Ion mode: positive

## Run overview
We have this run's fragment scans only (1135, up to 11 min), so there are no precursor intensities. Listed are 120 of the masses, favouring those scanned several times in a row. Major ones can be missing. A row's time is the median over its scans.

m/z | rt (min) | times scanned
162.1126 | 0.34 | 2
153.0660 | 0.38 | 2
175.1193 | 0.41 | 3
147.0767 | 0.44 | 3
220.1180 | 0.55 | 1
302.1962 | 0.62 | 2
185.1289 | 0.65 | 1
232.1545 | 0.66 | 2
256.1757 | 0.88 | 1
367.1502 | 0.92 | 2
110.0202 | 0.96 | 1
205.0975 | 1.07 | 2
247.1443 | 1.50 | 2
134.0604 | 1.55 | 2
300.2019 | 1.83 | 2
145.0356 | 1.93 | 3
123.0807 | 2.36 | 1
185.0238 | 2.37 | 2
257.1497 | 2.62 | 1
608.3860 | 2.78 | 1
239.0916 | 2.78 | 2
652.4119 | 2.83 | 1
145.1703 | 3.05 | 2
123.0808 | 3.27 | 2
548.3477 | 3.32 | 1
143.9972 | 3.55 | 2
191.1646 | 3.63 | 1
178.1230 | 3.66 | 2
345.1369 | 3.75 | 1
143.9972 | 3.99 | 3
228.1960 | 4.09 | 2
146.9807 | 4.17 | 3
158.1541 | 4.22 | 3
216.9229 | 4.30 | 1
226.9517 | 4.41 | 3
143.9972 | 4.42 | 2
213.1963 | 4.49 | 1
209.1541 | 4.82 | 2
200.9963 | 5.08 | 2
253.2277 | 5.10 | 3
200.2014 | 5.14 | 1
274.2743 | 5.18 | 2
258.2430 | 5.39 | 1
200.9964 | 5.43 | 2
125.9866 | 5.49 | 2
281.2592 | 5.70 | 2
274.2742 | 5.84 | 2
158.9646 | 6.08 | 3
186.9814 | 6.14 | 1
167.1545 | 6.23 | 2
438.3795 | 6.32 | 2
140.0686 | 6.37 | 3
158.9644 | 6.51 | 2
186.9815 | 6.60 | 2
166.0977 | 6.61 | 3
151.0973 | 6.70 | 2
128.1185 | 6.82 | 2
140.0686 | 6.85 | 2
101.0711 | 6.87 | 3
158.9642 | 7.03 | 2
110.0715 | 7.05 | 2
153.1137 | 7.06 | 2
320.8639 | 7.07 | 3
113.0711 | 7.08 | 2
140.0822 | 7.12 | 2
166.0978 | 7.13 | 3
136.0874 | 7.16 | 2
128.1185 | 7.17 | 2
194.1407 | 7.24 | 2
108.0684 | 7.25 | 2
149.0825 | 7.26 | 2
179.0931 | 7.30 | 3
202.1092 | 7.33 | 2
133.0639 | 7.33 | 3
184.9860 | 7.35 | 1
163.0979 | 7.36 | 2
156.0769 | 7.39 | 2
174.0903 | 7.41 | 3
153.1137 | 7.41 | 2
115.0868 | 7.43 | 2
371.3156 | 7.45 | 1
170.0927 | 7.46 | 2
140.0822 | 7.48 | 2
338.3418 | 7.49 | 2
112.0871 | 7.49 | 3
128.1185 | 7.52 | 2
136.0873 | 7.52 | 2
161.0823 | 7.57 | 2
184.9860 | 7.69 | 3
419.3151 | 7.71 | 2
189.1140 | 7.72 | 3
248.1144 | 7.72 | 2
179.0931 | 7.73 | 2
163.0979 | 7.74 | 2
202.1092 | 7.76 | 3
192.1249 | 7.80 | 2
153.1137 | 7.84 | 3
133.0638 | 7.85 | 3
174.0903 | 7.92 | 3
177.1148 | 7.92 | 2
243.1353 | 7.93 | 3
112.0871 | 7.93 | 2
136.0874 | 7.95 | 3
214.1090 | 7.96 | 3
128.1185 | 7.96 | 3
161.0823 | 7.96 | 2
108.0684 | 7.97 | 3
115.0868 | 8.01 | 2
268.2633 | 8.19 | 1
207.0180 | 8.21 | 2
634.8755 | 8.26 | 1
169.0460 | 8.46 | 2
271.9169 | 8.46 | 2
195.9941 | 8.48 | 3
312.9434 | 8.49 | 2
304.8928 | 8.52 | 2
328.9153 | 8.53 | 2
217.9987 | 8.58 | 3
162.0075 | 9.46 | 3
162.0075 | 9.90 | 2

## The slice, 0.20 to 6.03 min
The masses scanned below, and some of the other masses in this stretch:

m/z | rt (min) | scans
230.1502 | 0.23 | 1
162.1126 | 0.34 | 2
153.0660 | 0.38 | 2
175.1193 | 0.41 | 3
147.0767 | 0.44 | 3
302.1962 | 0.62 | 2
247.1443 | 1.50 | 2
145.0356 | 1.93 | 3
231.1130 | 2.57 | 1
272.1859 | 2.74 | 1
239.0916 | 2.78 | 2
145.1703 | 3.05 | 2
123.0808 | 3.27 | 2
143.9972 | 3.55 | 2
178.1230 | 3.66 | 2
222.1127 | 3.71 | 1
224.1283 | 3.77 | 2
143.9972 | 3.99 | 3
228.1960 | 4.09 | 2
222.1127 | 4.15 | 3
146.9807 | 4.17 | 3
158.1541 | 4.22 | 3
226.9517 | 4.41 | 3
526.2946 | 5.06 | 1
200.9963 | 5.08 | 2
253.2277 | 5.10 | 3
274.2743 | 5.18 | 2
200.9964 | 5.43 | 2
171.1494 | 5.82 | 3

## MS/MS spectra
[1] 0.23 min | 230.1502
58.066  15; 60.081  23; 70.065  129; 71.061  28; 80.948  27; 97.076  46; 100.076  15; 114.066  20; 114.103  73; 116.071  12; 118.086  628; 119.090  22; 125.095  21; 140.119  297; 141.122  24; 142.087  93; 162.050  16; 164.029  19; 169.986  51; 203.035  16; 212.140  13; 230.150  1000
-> Tentative composition C10H20N3O3+. Another ion of the same compound would help confirm this.
Annotated peaks:
- 230.150 = precursor
- 142.087 = C7H12NO2+ loss of C3H8N2O
- 140.119 = C7H14N3+ loss of C3H6O3
- 118.086 = C5H12NO2+
- 114.103 = C5H12N3+
- 97.076 = C5H9N2+
- 71.061 = C3H7N2+
- 70.065 = C4H8N+

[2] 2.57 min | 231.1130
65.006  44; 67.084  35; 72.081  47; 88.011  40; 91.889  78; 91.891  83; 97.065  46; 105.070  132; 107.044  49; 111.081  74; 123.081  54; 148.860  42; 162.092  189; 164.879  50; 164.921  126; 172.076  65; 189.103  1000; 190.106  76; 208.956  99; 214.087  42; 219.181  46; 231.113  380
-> Ion formula C13H15N2O2+; adduct and structure open.
Ranked candidates for C13H14N2O2 [M+H]+:
- COc1ccc2[nH]c3c(c2c1)CCN3C(C)=O, p=0.09
- 1-(7-methoxy-2-methyl-1,3-benzodiazepin-3-yl)ethanone, COc1ccc2c(c1)C=CN(C(C)=O)C(C)=N2, p=0.04
- other, p=0.87
Annotated peaks:
- 231.113 = precursor
- 214.087 = C13H12NO2+ loss of NH3
- 189.103 = C11H13N2O+ loss of C2H2O
- 172.076 = C11H10NO+ loss of C2H5NO
- 162.092 = C10H12NO+ loss of C3H3NO
- 123.081 = C8H11O+
- 111.081 = C7H11O+
- 105.070 = C8H9+
- 97.065 = C6H9O+
- 72.081 = C4H10N+

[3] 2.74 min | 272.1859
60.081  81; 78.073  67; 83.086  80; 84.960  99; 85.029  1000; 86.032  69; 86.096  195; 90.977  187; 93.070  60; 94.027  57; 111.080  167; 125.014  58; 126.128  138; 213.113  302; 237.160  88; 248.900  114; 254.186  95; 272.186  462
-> Fragments are those of a acylcarnitine. Mass fits CAR 7:1, C14H25NO4, as [M+H]+.
Annotated peaks:
- 272.186 = precursor
- 213.113 = C11H17O4+ loss of C3H9N
- 126.128 = C8H16N+
- 111.080 = C7H11O+
- 93.070 = C7H9+
- 86.096 = C5H12N+
- 85.029 = C4H5O2+
- 83.086 = C6H11+
- 60.081 = C3H10N+

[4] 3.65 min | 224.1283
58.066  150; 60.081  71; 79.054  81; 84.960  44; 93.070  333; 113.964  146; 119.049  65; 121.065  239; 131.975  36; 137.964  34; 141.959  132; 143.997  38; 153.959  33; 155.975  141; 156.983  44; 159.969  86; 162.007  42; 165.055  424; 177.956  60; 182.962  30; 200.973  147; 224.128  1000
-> Ion formula C12H18NO3+; adduct and structure open.
Annotated peaks:
- 224.128 = precursor
- 165.055 = C9H9O3+ loss of C3H9N
- 121.065 = C8H9O+
- 119.049 = C8H7O+
- 93.070 = C7H9+
- 79.054 = C6H7+
- 60.081 = C3H10N+
- 58.066 = C3H8N+

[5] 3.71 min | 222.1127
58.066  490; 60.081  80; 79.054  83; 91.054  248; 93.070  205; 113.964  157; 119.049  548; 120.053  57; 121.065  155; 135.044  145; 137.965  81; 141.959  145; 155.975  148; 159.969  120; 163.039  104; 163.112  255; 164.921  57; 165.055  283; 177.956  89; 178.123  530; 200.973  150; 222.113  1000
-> Ion formula C12H16NO3+; adduct and structure open.
Annotated peaks:
- 222.113 = precursor
- 178.123 = C11H16NO+ loss of CO2
- 165.055 = C9H9O3+ loss of C3H7N
- 163.112 = C11H15O+ loss of CHNO2
- 163.039 = C9H7O3+ loss of C3H9N
- 135.044 = C8H7O2+ loss of C4H9NO
- 121.065 = C8H9O+
- 119.049 = C8H7O+
- 93.070 = C7H9+
- 91.054 = C7H7+
- 79.054 = C6H7+
- 60.081 = C3H10N+
- 58.066 = C3H8N+

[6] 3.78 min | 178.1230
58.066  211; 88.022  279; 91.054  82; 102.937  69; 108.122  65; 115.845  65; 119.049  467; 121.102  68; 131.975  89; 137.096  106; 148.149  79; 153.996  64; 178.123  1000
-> Ion formula C11H16NO+; adduct and structure open.
Ranked candidates for C11H16NO [M]+:
- (2-formylphenyl)methyl-trimethylazanium, C[N+](C)(C)Cc1ccccc1C=O, p=0.19
- trimethyl(phenacyl)azanium, C[N+](C)(C)CC(=O)c1ccccc1, p=0.18
- (4-formylphenyl)methyl-trimethylazanium, C[N+](C)(C)Cc1ccc(C=O)cc1, p=0.05
- (3-formylphenyl)methyl-trimethylazanium, C[N+](C)(C)Cc1cccc(C=O)c1, p=0.04
- other, p=0.54
Annotated peaks:
- 178.123 = precursor
- 137.096 = C9H13O+ loss of C2H3N
- 121.102 = C9H13+ loss of C2H3NO
- 119.049 = C8H7O+ loss of C3H9N
- 91.054 = C7H7+ loss of C4H9NO
- 58.066 = C3H8N+

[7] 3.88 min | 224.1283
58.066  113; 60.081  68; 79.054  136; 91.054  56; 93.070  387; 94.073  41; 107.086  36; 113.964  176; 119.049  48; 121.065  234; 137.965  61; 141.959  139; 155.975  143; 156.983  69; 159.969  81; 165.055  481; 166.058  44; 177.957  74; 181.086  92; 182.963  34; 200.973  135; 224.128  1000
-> Ion formula C12H18NO3+; adduct and structure open.
Annotated peaks:
- 224.128 = precursor
- 181.086 = C10H13O3+ loss of C2H5N
- 165.055 = C9H9O3+ loss of C3H9N
- 121.065 = C8H9O+
- 119.049 = C8H7O+
- 107.086 = C8H11+
- 93.070 = C7H9+
- 91.054 = C7H7+
- 79.054 = C6H7+
- 60.081 = C3H10N+
- 58.066 = C3H8N+

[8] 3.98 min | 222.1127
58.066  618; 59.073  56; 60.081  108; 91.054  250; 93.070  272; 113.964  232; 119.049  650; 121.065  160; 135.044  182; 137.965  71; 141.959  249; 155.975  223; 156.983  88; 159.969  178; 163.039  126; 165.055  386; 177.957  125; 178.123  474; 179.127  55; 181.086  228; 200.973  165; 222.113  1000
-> Ion formula C12H16NO3+; adduct and structure open.
Annotated peaks:
- 222.113 = precursor
- 181.086 = C10H13O3+ loss of C2H3N
- 178.123 = C11H16NO+ loss of CO2
- 165.055 = C9H9O3+ loss of C3H7N
- 163.039 = C9H7O3+ loss of C3H9N
- 135.044 = C8H7O2+ loss of C4H9NO
- 121.065 = C8H9O+
- 119.049 = C8H7O+
- 93.070 = C7H9+
- 91.054 = C7H7+
- 60.081 = C3H10N+
- 58.066 = C3H8N+

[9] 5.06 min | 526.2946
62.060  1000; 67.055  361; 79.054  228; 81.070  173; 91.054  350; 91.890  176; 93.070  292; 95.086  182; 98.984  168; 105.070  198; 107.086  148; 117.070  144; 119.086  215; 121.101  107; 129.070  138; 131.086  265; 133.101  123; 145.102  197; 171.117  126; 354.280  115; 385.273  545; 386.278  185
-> Level 3: LPE 22:6 | C27H44NO7P | [M+H]+. Double-bond position and branching are not determined.
Annotated peaks:
- 385.273 = C25H37O3+
- 354.280 = C24H36NO+
- 171.117 = C13H15+
- 145.102 = C11H13+
- 133.101 = C10H13+
- 131.086 = C10H11+
- 129.070 = C10H9+
- 121.101 = C9H13+
- 119.086 = C9H11+
- 117.070 = C9H9+
- 107.086 = C8H11+
- 105.070 = C8H9+
- 98.984 = H4O4P+
- 95.086 = C7H11+
- 93.070 = C7H9+
- 91.054 = C7H7+
- 81.070 = C6H9+
- 79.054 = C6H7+
- 67.055 = C5H7+
- 62.060 = C2H8NO+

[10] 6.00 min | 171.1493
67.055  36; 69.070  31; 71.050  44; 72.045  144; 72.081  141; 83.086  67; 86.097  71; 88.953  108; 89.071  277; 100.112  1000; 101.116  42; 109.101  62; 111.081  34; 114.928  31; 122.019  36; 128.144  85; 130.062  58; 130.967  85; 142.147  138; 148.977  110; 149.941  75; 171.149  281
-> Ion C9H19N2O+, likely [M+H]+ of C9H18N2O; structure open.
Ranked candidates for C9H18N2O [M+H]+:
- 3-amino-N-cyclohexylpropanamide, NCCC(=O)NC1CCCCC1, p=0.04
- 1-Cyclohexyl-3-ethylurea, CCNC(=O)NC1CCCCC1, p=0.04
- 2-amino-N-cyclohexylpropanamide, CC(N)C(=O)NC1CCCCC1, p=0.03
- other, p=0.89
Annotated peaks:
- 171.149 = precursor
- 128.144 = C8H18N+ loss of HNCO
- 109.101 = C8H13+ loss of CH6N2O
- 100.112 = C6H14N+ loss of C3H5NO
- 89.071 = C3H9N2O+ loss of C6H10
- 86.097 = C5H12N+ loss of C4H7NO
- 83.086 = C6H11+ loss of C3H8N2O
- 72.081 = C4H10N+ loss of C5H9NO
- 72.045 = C3H6NO+ loss of C6H13N
- 71.050 = C4H7O+

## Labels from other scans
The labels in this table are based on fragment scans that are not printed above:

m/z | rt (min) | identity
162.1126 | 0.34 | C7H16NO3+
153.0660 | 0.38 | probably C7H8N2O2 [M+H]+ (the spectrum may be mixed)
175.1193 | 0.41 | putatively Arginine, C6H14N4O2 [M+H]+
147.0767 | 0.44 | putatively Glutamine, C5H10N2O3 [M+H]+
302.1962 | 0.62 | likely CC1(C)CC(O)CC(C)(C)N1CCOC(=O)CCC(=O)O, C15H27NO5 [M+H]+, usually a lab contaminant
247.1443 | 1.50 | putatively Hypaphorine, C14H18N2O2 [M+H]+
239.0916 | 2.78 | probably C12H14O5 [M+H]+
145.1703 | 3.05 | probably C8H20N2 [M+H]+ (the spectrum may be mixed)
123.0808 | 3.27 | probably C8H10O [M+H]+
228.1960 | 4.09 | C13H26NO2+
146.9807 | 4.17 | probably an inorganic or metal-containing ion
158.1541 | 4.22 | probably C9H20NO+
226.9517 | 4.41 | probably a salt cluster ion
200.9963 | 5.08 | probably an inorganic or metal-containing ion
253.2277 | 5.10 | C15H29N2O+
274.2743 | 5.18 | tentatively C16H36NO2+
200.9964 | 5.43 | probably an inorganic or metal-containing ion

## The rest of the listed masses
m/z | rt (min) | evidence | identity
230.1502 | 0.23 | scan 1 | tentatively C10H20N3O3+
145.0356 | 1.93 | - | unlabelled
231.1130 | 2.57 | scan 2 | C13H15N2O2+
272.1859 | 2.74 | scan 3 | CAR 7:1, C14H25NO4 [M+H]+
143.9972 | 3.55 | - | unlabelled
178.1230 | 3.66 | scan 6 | C11H16NO+
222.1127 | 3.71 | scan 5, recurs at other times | C12H16NO3+ (perhaps background, or a peak's tail)
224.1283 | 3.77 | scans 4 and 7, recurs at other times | C12H18NO3+ (perhaps background, or a peak's tail)
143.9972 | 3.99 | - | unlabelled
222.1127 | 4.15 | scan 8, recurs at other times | C12H16NO3+ (perhaps background, or a peak's tail)
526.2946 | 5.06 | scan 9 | LPE 22:6, C27H44NO7P [M+H]+
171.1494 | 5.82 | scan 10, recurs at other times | probably C9H18N2O [M+H]+ (perhaps background, or a peak's tail)